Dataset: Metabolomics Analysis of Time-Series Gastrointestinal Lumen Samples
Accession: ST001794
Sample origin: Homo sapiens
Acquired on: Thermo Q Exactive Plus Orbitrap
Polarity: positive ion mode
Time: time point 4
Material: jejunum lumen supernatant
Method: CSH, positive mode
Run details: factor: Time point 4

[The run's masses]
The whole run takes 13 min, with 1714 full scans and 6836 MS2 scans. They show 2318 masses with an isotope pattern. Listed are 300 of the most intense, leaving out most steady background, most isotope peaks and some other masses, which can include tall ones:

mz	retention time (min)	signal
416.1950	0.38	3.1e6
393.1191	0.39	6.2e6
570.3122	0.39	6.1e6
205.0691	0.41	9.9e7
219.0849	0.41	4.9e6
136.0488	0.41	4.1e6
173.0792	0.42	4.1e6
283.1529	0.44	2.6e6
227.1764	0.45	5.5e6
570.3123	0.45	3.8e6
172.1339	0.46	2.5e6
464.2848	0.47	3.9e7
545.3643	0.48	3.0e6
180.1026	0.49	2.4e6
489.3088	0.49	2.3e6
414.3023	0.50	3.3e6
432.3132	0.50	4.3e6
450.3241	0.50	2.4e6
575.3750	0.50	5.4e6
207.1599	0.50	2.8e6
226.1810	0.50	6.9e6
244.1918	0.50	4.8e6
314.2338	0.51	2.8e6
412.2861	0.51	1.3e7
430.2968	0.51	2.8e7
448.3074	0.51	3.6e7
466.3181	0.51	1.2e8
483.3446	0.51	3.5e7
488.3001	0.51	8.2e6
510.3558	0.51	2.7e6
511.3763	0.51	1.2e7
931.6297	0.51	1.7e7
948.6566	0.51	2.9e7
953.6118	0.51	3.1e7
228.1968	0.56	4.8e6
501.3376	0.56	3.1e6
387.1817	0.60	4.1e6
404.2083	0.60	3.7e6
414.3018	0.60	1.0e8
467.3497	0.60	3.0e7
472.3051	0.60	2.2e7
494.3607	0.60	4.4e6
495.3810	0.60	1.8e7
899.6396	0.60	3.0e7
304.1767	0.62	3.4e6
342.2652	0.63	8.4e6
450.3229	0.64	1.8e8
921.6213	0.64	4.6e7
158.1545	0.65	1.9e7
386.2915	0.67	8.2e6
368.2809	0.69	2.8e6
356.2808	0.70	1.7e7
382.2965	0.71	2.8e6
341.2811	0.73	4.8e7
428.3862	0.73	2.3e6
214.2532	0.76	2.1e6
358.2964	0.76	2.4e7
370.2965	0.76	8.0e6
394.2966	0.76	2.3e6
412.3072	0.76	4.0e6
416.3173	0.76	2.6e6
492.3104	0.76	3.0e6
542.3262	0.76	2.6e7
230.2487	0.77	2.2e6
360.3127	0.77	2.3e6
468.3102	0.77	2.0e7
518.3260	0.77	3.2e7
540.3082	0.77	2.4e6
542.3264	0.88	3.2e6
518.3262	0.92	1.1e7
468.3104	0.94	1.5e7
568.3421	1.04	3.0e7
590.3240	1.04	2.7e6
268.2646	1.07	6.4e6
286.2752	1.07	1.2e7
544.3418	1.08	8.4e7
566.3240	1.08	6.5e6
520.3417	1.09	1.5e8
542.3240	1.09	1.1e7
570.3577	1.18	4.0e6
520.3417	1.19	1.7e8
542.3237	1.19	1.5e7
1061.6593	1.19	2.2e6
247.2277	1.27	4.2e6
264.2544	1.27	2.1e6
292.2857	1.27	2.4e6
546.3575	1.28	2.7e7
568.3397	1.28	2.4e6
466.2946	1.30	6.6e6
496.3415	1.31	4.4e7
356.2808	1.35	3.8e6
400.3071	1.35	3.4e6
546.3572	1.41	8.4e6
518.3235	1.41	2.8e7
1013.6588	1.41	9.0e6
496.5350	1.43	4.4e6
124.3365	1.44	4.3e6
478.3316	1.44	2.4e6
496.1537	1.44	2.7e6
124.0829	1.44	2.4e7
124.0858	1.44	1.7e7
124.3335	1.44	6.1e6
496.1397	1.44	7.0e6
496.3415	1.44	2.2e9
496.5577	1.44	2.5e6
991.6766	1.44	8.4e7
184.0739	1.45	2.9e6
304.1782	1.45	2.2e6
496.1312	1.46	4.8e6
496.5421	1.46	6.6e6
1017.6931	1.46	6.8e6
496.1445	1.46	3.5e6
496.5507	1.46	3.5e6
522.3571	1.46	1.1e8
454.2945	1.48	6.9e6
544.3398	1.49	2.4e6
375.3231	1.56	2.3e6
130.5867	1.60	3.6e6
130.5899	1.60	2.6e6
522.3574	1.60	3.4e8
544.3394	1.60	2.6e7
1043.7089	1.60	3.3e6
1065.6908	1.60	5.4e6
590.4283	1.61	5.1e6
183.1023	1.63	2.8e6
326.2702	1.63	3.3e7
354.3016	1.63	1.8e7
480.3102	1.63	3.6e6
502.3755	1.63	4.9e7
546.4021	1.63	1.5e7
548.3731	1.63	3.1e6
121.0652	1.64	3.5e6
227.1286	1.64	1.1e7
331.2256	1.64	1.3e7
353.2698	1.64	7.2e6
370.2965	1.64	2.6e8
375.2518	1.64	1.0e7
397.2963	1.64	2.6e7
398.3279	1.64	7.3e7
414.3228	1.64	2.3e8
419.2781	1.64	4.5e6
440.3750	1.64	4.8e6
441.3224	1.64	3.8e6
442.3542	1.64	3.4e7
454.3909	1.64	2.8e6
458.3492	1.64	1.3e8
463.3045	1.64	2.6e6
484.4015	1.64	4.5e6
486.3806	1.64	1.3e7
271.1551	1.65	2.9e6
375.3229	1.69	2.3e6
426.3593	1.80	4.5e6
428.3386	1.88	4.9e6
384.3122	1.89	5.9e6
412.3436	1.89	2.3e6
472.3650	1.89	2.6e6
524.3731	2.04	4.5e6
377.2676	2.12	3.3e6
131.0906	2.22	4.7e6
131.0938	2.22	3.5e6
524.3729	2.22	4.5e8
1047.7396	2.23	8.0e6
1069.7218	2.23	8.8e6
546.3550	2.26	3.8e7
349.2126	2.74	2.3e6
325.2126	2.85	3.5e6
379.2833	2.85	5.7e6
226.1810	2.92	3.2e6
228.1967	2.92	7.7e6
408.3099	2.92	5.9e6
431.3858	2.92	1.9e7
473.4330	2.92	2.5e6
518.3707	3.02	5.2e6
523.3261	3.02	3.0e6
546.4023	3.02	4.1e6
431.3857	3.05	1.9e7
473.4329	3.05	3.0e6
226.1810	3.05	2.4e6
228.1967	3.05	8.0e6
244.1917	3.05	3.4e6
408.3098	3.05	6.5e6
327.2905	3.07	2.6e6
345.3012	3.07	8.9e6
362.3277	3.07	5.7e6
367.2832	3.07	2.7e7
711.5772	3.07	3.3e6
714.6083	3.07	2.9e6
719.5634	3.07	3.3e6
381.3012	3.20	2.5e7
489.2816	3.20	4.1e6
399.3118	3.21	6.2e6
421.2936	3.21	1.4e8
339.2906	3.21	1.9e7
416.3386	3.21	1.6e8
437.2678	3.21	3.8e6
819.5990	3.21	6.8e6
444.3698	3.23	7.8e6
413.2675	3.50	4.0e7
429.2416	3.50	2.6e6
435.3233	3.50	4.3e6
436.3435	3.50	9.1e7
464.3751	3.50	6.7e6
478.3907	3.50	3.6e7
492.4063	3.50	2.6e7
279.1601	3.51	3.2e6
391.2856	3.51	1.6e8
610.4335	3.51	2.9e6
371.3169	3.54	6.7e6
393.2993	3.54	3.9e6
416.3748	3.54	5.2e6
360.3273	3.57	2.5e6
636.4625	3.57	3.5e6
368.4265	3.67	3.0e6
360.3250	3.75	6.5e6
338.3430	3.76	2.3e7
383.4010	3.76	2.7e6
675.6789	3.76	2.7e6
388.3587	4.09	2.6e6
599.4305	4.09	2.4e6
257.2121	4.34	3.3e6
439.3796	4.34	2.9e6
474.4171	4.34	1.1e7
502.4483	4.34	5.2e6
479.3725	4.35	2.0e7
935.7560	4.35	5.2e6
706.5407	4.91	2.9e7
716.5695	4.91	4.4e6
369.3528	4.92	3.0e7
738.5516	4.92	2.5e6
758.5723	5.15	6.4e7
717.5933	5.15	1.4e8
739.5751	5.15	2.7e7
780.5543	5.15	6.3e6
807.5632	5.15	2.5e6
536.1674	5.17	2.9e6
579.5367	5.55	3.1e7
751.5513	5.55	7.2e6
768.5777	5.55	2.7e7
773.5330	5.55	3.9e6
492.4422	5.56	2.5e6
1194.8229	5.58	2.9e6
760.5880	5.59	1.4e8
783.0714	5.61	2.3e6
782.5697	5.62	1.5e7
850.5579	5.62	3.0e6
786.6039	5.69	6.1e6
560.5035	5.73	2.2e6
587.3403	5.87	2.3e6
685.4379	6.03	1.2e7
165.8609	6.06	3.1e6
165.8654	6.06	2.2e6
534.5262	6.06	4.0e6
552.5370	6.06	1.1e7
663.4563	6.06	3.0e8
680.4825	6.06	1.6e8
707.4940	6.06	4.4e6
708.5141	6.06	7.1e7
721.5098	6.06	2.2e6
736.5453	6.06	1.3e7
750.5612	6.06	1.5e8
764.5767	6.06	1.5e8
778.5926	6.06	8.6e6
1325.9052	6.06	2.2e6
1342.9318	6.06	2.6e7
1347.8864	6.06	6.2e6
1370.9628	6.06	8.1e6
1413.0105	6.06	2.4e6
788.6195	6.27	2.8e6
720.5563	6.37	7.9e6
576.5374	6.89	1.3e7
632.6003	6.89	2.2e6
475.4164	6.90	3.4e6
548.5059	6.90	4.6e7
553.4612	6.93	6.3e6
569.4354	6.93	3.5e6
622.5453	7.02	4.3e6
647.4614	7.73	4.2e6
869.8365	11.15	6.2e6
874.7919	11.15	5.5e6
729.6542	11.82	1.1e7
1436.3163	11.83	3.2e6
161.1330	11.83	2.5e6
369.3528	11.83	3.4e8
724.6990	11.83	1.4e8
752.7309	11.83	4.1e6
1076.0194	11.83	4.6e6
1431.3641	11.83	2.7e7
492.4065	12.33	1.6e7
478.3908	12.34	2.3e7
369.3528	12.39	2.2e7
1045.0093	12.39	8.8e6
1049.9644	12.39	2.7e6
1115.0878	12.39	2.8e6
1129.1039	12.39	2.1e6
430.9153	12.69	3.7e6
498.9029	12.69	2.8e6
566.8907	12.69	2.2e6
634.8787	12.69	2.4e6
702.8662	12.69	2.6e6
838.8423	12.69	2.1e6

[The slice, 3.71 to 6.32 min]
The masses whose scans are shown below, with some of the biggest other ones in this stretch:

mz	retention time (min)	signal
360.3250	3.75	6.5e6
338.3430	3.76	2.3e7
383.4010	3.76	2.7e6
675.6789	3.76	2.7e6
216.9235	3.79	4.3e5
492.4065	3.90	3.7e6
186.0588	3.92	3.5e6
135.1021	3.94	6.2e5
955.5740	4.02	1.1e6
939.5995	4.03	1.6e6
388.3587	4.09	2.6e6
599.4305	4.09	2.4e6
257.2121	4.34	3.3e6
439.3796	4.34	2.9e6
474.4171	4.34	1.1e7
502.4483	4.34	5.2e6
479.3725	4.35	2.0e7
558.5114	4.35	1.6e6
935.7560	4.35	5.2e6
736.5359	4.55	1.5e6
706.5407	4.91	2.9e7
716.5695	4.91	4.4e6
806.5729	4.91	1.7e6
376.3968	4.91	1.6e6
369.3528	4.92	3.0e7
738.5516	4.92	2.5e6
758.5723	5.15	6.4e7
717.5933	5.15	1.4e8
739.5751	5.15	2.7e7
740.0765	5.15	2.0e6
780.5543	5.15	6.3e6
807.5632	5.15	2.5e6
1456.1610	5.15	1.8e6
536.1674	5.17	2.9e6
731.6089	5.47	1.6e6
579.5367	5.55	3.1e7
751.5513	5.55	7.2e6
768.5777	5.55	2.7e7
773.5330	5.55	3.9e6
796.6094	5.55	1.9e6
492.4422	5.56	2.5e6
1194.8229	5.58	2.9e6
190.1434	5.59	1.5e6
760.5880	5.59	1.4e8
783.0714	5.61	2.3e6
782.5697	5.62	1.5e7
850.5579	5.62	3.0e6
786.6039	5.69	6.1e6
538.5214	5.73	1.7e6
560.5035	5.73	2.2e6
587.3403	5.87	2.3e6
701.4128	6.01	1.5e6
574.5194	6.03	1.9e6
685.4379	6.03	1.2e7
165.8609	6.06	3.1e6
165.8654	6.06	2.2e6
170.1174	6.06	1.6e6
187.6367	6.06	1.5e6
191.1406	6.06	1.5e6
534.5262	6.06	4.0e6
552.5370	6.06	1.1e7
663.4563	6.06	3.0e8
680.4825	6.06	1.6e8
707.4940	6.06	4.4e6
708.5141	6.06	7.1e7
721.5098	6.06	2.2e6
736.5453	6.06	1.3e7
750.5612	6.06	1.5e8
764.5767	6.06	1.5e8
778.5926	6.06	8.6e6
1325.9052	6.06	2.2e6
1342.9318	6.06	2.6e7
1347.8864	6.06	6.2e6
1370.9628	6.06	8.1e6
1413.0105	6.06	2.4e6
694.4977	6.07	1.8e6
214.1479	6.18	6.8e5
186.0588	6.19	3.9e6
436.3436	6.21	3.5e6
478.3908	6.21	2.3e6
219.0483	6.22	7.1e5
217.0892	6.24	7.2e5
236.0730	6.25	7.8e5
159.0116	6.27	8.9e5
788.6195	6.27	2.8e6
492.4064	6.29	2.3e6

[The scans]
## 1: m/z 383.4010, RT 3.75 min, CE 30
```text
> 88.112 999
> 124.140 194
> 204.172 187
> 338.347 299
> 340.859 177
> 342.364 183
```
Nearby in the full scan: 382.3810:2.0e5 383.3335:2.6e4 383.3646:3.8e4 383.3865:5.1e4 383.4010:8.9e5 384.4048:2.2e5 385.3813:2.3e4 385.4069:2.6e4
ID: Best ion formula, uncertain: C24H51N2O+. This scan alone may not settle the call.

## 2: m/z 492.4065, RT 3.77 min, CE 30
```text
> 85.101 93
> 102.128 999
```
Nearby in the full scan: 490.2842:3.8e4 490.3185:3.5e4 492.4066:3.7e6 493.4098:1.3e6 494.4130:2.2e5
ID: Best ion formula, uncertain: C30H54NO4+. Estimated probability 0.69.
Fragment ions:
- 85.101 C6H13+
- 102.128 C6H16N+

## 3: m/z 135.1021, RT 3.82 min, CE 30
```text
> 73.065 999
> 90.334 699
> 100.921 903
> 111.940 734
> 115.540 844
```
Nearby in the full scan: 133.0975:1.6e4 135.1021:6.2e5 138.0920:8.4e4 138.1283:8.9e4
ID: C6H15O3+; most likely C6H14O3 as [M+H]+. No structure assigned. Some main peaks are unassigned, so the spectrum may be mixed.

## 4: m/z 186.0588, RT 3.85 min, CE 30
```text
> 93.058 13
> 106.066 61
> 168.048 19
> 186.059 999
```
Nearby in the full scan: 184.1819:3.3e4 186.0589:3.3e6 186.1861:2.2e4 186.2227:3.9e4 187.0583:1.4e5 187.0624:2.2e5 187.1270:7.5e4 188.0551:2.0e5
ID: Best ion formula, uncertain: C8H12NO2S+. This scan alone may not settle the call. Estimated probability 0.70.
Fragment ions:
- 93.058 C6H7N+•
- 106.066 C7H8N+ (CH4O2S lost)
- 168.048 C8H10NOS+ (H2O lost)
- 186.059 precursor

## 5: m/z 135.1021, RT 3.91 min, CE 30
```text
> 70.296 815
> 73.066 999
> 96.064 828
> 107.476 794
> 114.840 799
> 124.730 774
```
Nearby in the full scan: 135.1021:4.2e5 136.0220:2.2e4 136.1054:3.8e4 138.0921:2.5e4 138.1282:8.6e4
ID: C6H15O3+; most likely C6H14O3 as [M+H]+. No structure assigned. Some main peaks are unassigned, so the spectrum may be mixed.

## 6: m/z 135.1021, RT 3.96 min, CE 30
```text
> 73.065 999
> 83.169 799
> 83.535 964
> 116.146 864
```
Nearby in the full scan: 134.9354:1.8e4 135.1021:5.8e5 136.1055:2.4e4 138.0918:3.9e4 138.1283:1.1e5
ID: The ion is C6H15O3+. This scan alone may not settle the call. Some main peaks are unassigned, so the spectrum may be mixed.

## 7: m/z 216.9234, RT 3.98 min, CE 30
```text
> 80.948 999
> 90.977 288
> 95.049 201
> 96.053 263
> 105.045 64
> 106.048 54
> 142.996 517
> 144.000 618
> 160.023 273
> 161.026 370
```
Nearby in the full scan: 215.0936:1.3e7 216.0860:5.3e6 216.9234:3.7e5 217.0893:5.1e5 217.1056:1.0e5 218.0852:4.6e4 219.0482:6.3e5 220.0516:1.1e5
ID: Reads as salt cluster ion (C2O2ClF3Na3+). Estimated probability 0.97. The spectrum may be mixed.

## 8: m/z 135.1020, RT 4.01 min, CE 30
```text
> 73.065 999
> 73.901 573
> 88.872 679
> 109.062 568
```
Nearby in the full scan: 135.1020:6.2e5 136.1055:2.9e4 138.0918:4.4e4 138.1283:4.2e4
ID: C6H15O3+; most likely C6H14O3 as [M+H]+. No structure assigned. Some main peaks are unassigned, so the spectrum may be mixed.

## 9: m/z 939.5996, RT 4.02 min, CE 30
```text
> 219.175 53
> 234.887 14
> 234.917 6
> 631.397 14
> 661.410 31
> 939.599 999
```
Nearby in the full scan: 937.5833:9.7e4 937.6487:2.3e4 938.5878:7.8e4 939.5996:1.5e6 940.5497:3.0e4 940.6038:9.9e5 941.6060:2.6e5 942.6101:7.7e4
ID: [M+Na]+ of C56H84O10, probably CC(C)(C)c1cc(CCC(=O)OCC(CO)(COC(=O)CCc2cc(C(C)(C)C)c(O)c(C(C)(C)C)c2)COC(=O)CCc2cc(C(C)(C)C)c(O)c(C(C)(C)C)c2)cc(C(C)(C)C)c1O. Estimated probability 0.72.
Fragment ions:
- 219.175 C15H23O+
- 631.397 C38H56NaO6+
- 661.410 C39H58NaO7+
- 939.599 precursor
Structure candidates for C56H84O10 [M+Na]+, most likely first:
- CC(C)(C)c1cc(CCC(=O)OCC(CO)(COC(=O)CCc2cc(C(C)(C)C)c(O)c(C(C)(C)C)c2)COC(=O)CCc2cc(C(C)(C)C)c(O)c(C(C)(C)C)c2)cc(C(C)(C)C)c1O: 0.72
- none of these: 0.28

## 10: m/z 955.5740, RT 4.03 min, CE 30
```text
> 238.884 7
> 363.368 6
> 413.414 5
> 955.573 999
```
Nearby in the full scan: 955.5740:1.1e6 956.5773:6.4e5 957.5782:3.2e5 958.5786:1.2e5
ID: Appears at about the same time as scan 9, and together they fit one molecule, C56H84O10, as [M+Na]+ there and [M+K]+ here. That would make the ion C56H84KO10+.

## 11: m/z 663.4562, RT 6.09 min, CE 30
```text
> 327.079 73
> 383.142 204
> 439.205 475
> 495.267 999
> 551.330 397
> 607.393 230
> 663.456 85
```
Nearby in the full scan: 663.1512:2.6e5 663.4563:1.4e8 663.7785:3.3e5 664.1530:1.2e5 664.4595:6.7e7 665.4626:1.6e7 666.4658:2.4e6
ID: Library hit: Tris(2,4-di-tert-butylphenyl)phosphate; C42H63O4P; [M+H]+; CC(C)(C)c1ccc(OP(=O)(Oc2ccc(C(C)(C)C)cc2C(C)(C)C)Oc2ccc(C(C)(C)C)cc2C(C)(C)C)c(C(C)(C)C)c1.
Fragment ions:
- 383.142 C22H24O4P+
- 439.205 C26H32O4P+
- 495.267 C30H40O4P+
- 551.330 C34H48O4P+
- 607.393 C38H56O4P+ (C4H8 lost)
- 663.456 precursor

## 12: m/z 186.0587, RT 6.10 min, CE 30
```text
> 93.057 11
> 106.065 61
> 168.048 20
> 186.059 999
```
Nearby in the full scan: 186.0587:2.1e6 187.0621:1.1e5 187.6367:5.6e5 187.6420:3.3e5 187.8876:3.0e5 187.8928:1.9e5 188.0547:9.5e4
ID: Best ion formula, uncertain: C8H12NO2S+. This spectrum alone may not be enough to confirm it. Estimated probability 0.64.
Fragment ions:
- 93.057 C6H7N+•
- 106.065 C7H8N+ (CH4O2S lost)
- 168.048 C8H10NOS+ (H2O lost)
- 186.059 precursor

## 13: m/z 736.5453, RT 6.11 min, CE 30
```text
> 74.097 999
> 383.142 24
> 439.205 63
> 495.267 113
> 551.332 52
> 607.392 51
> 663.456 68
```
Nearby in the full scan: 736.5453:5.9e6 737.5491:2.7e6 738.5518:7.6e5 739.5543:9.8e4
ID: Small ions: 74.097 C4H12N+. Tentative formulas, best first: C46H75NO4P+, score 0.34.

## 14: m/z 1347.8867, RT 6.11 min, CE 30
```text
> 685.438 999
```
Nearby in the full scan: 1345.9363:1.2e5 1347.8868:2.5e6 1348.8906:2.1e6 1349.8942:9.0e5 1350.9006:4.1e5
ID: Appears at about the same time as scan 11, and together they fit one molecule, C42H63O4P, as [M+H]+ there and [2M+Na]+ here. That would make the ion C84H126NaO8P2+.

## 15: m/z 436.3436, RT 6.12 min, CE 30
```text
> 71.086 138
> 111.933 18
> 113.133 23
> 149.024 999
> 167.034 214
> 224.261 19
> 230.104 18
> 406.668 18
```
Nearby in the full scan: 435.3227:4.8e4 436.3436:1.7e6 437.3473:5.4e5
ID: C26H46NO4+; most likely C26H42O4 as [M+NH4]+. No structure assigned. Estimated probability 0.93.
Fragment ions:
- 71.086 C5H11+
- 149.024 C8H5O3+
- 167.034 C8H7O4+
Structure candidates for C26H42O4 [M+NH4]+, most likely first:
- Dinonyl phthalate, CCCCCCCCCOC(=O)c1ccccc1C(=O)OCCCCCCCCC: 0.11
- Octyl decyl phthalate, CCCCCCCCCCOC(=O)c1ccccc1C(=O)OCCCCCCCC: 0.05
- 1-O-heptyl 2-O-undecyl benzene-1,2-dicarboxylate, CCCCCCCCCCCOC(=O)c1ccccc1C(=O)OCCCCCCC: 0.04
- bis(2-ethylheptyl) benzene-1,2-dicarboxylate, CCCCCC(CC)COC(=O)c1ccccc1C(=O)OCC(CC)CCCCC: 0.03
- none of these: 0.77

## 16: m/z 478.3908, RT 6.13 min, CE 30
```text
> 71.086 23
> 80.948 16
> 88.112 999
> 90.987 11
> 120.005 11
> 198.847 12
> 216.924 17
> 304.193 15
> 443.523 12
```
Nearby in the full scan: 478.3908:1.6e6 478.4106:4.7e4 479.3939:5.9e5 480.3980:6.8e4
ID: Best ion formula, uncertain: C29H52NO4+. Estimated probability 0.89.
Fragment ions:
- 88.112 C5H14N+

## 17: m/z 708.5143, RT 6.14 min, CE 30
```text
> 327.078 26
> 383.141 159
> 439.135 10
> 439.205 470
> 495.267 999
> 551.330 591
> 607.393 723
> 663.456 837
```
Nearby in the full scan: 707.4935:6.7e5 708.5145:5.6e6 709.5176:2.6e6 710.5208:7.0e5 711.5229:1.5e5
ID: Mass differences fit C2H7N to 663.456. Tentative formulas, best first: C44H71NO4P+, score 0.33.

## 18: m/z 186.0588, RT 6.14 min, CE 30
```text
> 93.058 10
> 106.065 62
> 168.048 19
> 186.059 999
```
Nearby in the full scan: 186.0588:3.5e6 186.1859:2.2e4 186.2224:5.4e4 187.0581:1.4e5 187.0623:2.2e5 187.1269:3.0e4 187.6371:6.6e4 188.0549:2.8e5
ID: Best ion formula, uncertain: C8H12NO2S+. This spectrum alone may not be enough to confirm it. Estimated probability 0.75.
Fragment ions:
- 93.058 C6H7N+•
- 106.065 C7H8N+ (CH4O2S lost)
- 168.048 C8H10NOS+ (H2O lost)
- 186.059 precursor

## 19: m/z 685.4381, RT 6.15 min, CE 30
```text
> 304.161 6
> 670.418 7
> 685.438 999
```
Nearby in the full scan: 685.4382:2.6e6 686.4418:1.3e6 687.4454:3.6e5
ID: Best ion formula, uncertain: C42H63NaO4P+. Another ion of the same compound would help confirm this.

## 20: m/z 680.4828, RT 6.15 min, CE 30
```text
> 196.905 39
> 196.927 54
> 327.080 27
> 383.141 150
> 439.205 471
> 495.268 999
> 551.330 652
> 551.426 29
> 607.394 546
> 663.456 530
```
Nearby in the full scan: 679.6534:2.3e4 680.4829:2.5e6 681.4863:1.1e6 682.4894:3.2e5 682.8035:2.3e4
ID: Comes out with scan 11, and the two masses fit one molecule, C42H63O4P, as [M+H]+ there and [M+NH4]+ here. [M+NH4]+ of C42H63O4P, probably Tris(2,4-di-tert-butylphenyl)phosphate, CC(C)(C)c1ccc(OP(=O)(Oc2ccc(C(C)(C)C)cc2C(C)(C)C)Oc2ccc(C(C)(C)C)cc2C(C)(C)C)c(C(C)(C)C)c1. Estimated probability 0.71.
Fragment ions:
- 439.205 C26H32O4P+
- 495.268 C30H40O4P+
- 551.330 C34H48O4P+
- 607.394 C38H56O4P+ (C4H11N lost)
- 663.456 C42H64O4P+ (NH3 lost)
Structure candidates for C42H63O4P [M+NH4]+, most likely first:
- Tris(2,4-di-tert-butylphenyl)phosphate, CC(C)(C)c1ccc(OP(=O)(Oc2ccc(C(C)(C)C)cc2C(C)(C)C)Oc2ccc(C(C)(C)C)cc2C(C)(C)C)c(C(C)(C)C)c1: 0.71
- tris(3,5-ditert-butylphenyl) phosphate, CC(C)(C)c1cc(OP(=O)(Oc2cc(C(C)(C)C)cc(C(C)(C)C)c2)Oc2cc(C(C)(C)C)cc(C(C)(C)C)c2)cc(C(C)(C)C)c1: 0.04
- none of these: 0.25

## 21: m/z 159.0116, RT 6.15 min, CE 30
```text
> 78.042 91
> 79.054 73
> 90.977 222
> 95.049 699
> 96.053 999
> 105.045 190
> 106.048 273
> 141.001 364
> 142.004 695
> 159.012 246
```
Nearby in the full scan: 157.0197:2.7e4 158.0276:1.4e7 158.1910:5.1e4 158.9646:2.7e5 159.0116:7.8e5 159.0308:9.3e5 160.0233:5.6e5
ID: The ion is C6H7O3S+. Some main peaks are unassigned, so the spectrum may be mixed. The spectrum may be mixed.

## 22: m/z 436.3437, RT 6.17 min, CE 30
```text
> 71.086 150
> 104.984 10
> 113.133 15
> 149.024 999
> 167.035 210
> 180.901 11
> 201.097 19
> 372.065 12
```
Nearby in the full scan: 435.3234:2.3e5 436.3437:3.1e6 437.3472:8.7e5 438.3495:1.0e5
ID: C26H46NO4+; most likely C26H42O4 as [M+NH4]+. No structure assigned. Estimated probability 0.93. Likely class: Benzene and substituted derivatives.
Fragment ions:
- 71.086 C5H11+
- 149.024 C8H5O3+
- 167.035 C8H7O4+
Structure candidates for C26H42O4 [M+NH4]+, most likely first:
- Dinonyl phthalate, CCCCCCCCCOC(=O)c1ccccc1C(=O)OCCCCCCCCC: 0.11
- Octyl decyl phthalate, CCCCCCCCCCOC(=O)c1ccccc1C(=O)OCCCCCCCC: 0.05
- 1-O-heptyl 2-O-undecyl benzene-1,2-dicarboxylate, CCCCCCCCCCCOC(=O)c1ccccc1C(=O)OCCCCCCC: 0.04
- bis(2-ethylheptyl) benzene-1,2-dicarboxylate, CCCCCC(CC)COC(=O)c1ccccc1C(=O)OCC(CC)CCCCC: 0.03
- none of these: 0.77

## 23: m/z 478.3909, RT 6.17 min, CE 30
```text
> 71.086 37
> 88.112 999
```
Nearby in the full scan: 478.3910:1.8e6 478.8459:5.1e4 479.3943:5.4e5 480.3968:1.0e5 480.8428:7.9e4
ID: Best ion formula, uncertain: C29H52NO4+. Estimated probability 0.81.
Fragment ions:
- 88.112 C5H14N+

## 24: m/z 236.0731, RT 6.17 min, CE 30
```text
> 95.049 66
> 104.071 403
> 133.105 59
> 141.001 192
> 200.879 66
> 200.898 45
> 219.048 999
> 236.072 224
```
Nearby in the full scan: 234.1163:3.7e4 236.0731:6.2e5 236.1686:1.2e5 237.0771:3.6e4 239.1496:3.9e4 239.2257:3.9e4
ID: Small ions: 104.071 C4H10NO2+, 95.049 C6H7O+.

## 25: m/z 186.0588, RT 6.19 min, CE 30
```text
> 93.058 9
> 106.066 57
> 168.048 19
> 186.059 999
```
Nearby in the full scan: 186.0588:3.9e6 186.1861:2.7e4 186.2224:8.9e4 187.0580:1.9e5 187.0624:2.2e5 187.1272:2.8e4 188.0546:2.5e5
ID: Best ion formula, uncertain: C8H12NO2S+. This spectrum alone may not be enough to confirm it. Estimated probability 0.79.
Fragment ions:
- 93.058 C6H7N+•
- 106.066 C7H8N+ (CH4O2S lost)
- 168.048 C8H10NOS+ (H2O lost)
- 186.059 precursor

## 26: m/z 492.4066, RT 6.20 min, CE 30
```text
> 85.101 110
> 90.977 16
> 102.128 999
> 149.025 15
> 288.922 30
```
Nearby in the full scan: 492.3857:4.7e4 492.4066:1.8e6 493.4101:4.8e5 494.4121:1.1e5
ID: Best ion formula, uncertain: C30H54NO4+. Estimated probability 0.81.
Fragment ions:
- 85.101 C6H13+

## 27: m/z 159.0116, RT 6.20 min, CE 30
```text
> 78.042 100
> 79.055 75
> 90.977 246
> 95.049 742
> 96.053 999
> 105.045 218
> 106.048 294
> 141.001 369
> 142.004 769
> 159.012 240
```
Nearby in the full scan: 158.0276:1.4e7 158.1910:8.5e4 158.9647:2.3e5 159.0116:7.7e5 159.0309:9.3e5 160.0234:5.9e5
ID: The ion is C6H7O3S+. Some main peaks are unassigned, so the spectrum may be mixed. The spectrum may be mixed.

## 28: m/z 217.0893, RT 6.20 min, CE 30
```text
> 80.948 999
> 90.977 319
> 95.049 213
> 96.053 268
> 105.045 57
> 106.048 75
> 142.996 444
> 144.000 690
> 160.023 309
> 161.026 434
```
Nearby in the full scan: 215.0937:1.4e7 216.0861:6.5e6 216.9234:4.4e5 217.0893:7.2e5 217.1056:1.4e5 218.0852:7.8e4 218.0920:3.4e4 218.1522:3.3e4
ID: Mass differences fit C4H8 to 161.026. Small ions: 95.049 C6H7O+.

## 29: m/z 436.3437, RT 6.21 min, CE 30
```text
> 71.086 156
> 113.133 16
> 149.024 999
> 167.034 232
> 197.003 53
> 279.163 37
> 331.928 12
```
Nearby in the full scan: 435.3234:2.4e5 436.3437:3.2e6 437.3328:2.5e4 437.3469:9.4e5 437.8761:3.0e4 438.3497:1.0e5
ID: C26H46NO4+; most likely C26H42O4 as [M+NH4]+. No structure assigned. Estimated probability 0.93.
Fragment ions:
- 71.086 C5H11+
- 149.024 C8H5O3+
- 167.034 C8H7O4+
Structure candidates for C26H42O4 [M+NH4]+, most likely first:
- Dinonyl phthalate, CCCCCCCCCOC(=O)c1ccccc1C(=O)OCCCCCCCCC: 0.11
- Octyl decyl phthalate, CCCCCCCCCCOC(=O)c1ccccc1C(=O)OCCCCCCCC: 0.05
- 1-O-heptyl 2-O-undecyl benzene-1,2-dicarboxylate, CCCCCCCCCCCOC(=O)c1ccccc1C(=O)OCCCCCCC: 0.04
- bis(2-ethylheptyl) benzene-1,2-dicarboxylate, CCCCCC(CC)COC(=O)c1ccccc1C(=O)OCC(CC)CCCCC: 0.03
- none of these: 0.77

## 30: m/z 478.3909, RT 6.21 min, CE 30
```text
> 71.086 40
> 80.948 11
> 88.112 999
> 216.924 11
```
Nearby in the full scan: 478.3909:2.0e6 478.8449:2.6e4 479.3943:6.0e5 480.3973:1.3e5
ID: Best ion formula, uncertain: C29H52NO4+. Estimated probability 0.89.
Fragment ions:
- 71.086 C5H11+
- 88.112 C5H14N+

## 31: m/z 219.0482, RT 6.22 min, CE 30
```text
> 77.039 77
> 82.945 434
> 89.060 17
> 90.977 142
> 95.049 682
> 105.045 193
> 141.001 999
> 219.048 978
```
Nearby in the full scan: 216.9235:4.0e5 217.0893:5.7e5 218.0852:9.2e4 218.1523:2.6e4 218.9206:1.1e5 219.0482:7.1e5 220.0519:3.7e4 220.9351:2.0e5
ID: [M+H]+ of C12H10O2S, probably Diphenylsulfone, O=S(=O)(c1ccccc1)c1ccccc1. Estimated probability 0.87.
Fragment ions:
- 77.039 C6H5+ phenyl
- 95.049 C6H7O+
- 141.001 C6H5O2S+ (C6H6 lost)
- 219.048 precursor
Structure candidates for C12H10O2S [M+H]+, most likely first:
- Diphenylsulfone, O=S(=O)(c1ccccc1)c1ccccc1: 0.87
- none of these: 0.13

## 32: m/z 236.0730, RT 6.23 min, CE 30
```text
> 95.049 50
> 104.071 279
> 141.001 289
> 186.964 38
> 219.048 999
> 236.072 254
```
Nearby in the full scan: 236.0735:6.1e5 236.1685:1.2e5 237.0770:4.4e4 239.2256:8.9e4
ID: Small ions: 104.071 C4H10NO2+, 95.049 C6H7O+.

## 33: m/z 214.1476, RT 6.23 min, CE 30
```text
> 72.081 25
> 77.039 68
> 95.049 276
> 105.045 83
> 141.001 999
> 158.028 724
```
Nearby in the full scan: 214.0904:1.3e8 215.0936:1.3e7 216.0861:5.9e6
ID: Unassigned. The spectrum may be mixed.

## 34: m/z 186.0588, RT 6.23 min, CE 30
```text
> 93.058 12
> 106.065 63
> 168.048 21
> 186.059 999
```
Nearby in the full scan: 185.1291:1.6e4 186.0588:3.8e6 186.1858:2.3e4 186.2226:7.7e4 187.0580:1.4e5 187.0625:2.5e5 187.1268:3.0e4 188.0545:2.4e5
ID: Best ion formula, uncertain: C8H12NO2S+. This spectrum alone may not be enough to confirm it. Estimated probability 0.74.
Fragment ions:
- 93.058 C6H7N+•
- 106.065 C7H8N+ (CH4O2S lost)
- 168.048 C8H10NOS+ (H2O lost)
- 186.059 precursor

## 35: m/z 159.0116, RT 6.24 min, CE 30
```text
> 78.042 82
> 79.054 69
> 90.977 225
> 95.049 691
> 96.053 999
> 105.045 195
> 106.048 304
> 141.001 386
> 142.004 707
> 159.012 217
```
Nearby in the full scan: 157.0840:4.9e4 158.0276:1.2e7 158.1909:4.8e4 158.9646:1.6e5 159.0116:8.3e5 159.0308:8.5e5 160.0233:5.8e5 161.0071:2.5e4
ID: The ion is C6H7O3S+. Some main peaks are unassigned, so the spectrum may be mixed. The spectrum may be mixed.

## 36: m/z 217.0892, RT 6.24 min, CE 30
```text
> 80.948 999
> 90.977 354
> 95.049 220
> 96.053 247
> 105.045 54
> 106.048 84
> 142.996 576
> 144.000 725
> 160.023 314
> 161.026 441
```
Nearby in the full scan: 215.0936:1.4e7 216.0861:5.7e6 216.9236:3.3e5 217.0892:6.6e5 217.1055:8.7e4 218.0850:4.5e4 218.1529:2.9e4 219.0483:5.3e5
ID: Mass differences fit C4H8 to 161.026. Small ions: 95.049 C6H7O+.

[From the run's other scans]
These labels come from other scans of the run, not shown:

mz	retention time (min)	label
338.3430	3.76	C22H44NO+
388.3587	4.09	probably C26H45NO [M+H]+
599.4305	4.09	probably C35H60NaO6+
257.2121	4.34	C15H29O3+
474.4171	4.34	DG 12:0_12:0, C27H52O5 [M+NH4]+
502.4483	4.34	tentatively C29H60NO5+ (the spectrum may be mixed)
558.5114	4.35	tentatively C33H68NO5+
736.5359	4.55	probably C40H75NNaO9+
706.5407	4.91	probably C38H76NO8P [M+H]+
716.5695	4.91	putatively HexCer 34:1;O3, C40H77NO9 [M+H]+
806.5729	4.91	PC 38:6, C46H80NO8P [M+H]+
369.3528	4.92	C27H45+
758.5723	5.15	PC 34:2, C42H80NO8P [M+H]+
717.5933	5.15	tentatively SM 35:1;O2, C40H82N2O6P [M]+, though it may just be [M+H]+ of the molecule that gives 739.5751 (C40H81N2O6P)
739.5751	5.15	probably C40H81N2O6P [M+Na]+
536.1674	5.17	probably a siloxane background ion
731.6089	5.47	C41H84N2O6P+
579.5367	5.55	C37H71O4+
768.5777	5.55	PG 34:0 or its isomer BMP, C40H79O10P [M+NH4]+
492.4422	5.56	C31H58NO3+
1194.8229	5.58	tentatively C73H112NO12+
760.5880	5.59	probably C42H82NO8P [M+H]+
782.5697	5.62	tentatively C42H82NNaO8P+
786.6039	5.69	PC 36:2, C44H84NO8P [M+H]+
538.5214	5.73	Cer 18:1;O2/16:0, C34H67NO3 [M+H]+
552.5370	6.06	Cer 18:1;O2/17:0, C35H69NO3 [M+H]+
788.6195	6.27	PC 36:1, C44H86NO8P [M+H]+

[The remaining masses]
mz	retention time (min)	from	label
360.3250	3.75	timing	probably [M+Na]+ of the molecule that gives 338.3430 (C22H43NO)
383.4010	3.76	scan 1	tentatively C24H51N2O+
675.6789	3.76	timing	probably [2M+H]+ of the molecule that gives 338.3430 (C22H43NO)
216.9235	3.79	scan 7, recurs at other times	probably a salt cluster ion (perhaps background, or a peak's tail)
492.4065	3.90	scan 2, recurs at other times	tentatively C30H54NO4+ (perhaps background, or a peak's tail)
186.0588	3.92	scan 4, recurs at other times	tentatively C8H12NO2S+ (perhaps background, or a peak's tail)
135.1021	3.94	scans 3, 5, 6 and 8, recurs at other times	probably C6H14O3 [M+H]+ (the spectrum may be mixed) (perhaps background, or a peak's tail)
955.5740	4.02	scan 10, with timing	probably [M+K]+ of the molecule that gives 939.5995 (C56H84O10), usually a lab contaminant
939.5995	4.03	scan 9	likely CC(C)(C)c1cc(CCC(=O)OCC(CO)(COC(=O)CCc2cc(C(C)(C)C)c(O)c(C(C)(C)C)c2)COC(=O)CCc2cc(C(C)(C)C)c(O)c(C(C)(C)C)c2)cc(C(C)(C)C)c1O, C56H84O10 [M+Na]+, usually a lab contaminant
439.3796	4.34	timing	probably [M+H-H2O]+ of the molecule that gives 474.4171 (DG 12:0_12:0)
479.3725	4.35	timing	probably [M+Na]+ of the molecule that gives 474.4171 (DG 12:0_12:0)
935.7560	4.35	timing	probably [2M+Na]+ of the molecule that gives 474.4171 (DG 12:0_12:0)
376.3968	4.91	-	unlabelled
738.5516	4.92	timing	probably [M+Na]+ of the molecule that gives 716.5695 (putatively HexCer 34:1;O3)
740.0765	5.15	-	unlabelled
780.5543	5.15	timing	probably [M+Na]+ of the molecule that gives 758.5723 (PC 34:2)
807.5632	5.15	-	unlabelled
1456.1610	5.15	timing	probably [2M+Na]+ of the molecule that gives 739.5751 (C40H81N2O6P)
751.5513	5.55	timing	probably [M+H]+ of the molecule that gives 768.5777 (PG 34:0 or its isomer BMP)
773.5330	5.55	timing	probably [M+Na]+ of the molecule that gives 768.5777 (PG 34:0 or its isomer BMP)
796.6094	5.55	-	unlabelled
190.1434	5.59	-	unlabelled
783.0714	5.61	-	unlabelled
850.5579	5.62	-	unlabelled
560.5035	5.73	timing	probably [M+Na]+ of the molecule that gives 538.5214 (Cer 18:1;O2/16:0)
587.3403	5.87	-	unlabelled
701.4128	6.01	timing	probably [M+K]+ of the molecule that gives 685.4379 (tentatively C42H63O4P)
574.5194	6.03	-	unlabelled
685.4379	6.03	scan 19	tentatively C42H63NaO4P+, which with 701.4128 fits [M+Na]+ of C42H63O4P
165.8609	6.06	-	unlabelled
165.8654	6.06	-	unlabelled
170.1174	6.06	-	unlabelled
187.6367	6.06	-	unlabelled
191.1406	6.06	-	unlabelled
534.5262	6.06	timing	probably [M+H-H2O]+ of the molecule that gives 552.5370 (Cer 18:1;O2/17:0)
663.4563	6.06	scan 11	putatively Tris(2,4-di-tert-butylphenyl)phosphate, C42H63O4P [M+H]+, usually a lab contaminant
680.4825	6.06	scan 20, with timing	probably [M+NH4]+ of the molecule that gives 663.4563 (putatively Tris(2,4-di-tert-butylphenyl)phosphate), usually a lab contaminant
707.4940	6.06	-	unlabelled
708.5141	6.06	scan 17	unlabelled
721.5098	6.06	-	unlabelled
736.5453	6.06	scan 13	unlabelled
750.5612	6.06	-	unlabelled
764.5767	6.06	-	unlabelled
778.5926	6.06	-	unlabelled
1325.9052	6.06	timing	probably [2M+H]+ of the molecule that gives 663.4563 (putatively Tris(2,4-di-tert-butylphenyl)phosphate), usually a lab contaminant
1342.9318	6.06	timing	probably [2M+NH4]+ of the molecule that gives 663.4563 (putatively Tris(2,4-di-tert-butylphenyl)phosphate), usually a lab contaminant
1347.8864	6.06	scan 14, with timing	probably [2M+Na]+ of the molecule that gives 663.4563 (putatively Tris(2,4-di-tert-butylphenyl)phosphate), usually a lab contaminant
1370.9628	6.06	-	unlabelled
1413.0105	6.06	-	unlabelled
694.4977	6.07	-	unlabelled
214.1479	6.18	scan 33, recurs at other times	unlabelled (perhaps background, or a peak's tail)
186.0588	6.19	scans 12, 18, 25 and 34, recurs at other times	tentatively C8H12NO2S+ (perhaps background, or a peak's tail)
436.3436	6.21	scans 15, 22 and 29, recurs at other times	probably C26H42O4 [M+NH4]+ (perhaps background, or a peak's tail)
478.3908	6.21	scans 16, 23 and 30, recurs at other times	tentatively C29H52NO4+ (perhaps background, or a peak's tail)
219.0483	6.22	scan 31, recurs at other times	likely Diphenylsulfone, C12H10O2S [M+H]+, usually a lab contaminant (perhaps background, or a peak's tail)
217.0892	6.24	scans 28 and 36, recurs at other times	unlabelled (perhaps background, or a peak's tail)
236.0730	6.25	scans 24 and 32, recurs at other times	unlabelled (perhaps background, or a peak's tail)
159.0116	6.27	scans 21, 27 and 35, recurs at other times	probably C6H7O3S+ (the spectrum may be mixed) (perhaps background, or a peak's tail)
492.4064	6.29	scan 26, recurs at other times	tentatively C30H54NO4+ (perhaps background, or a peak's tail)

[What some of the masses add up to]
- At 3.76 min, 3 masses probably come from one molecule, C22H43NO: 338.3430 [M+H]+, 360.3250 [M+Na]+ and 675.6789 [2M+H]+.
- At 4.03 min, 2 masses probably come from one molecule, likely CC(C)(C)c1cc(CCC(=O)OCC(CO)(COC(=O)CCc2cc(C(C)(C)C)c(O)c(C(C)(C)C)c2)COC(=O)CCc2cc(C(C)(C)C)c(O)c(C(C)(C)C)c2)cc(C(C)(C)C)c1O (C56H84O10), usually a lab contaminant: 939.5995 [M+Na]+ and 955.5740 [M+K]+.
- At 4.34 min, 4 masses probably come from one molecule, DG 12:0_12:0 (C27H52O5): 474.4171 [M+NH4]+, 479.3725 [M+Na]+, 439.3796 [M+H-H2O]+ and 935.7560 [2M+Na]+.
- At 4.91 min, 2 masses probably come from one molecule, putatively HexCer 34:1;O3 (C40H77NO9): 716.5695 [M+H]+ and 738.5516 [M+Na]+.
- At 5.15 min, 2 masses probably come from one molecule, PC 34:2 (C42H80NO8P): 758.5723 [M+H]+ and 780.5543 [M+Na]+.
- At 5.15 min, 2 masses probably come from one molecule, C40H81N2O6P: 739.5751 [M+Na]+ and 1456.1610 [2M+Na]+.
- At 5.55 min, 3 masses probably come from one molecule, PG 34:0 or its isomer BMP (C40H79O10P): 768.5777 [M+NH4]+, 751.5513 [M+H]+ and 773.5330 [M+Na]+.
- At 5.73 min, 2 masses probably come from one molecule, Cer 18:1;O2/16:0 (C34H67NO3): 538.5214 [M+H]+ and 560.5035 [M+Na]+.
- At 6.03 min, 2 masses probably come from one molecule, C42H63O4P: 685.4379 [M+Na]+ and 701.4128 [M+K]+.
- At 6.06 min, 5 masses probably come from one molecule, putatively Tris(2,4-di-tert-butylphenyl)phosphate (C42H63O4P), usually a lab contaminant: 663.4563 [M+H]+, 680.4825 [M+NH4]+, 1325.9052 [2M+H]+, 1347.8864 [2M+Na]+ and 1342.9318 [2M+NH4]+.
- At 6.06 min, 2 masses probably come from one molecule, Cer 18:1;O2/17:0 (C35H69NO3): 552.5370 [M+H]+ and 534.5262 [M+H-H2O]+.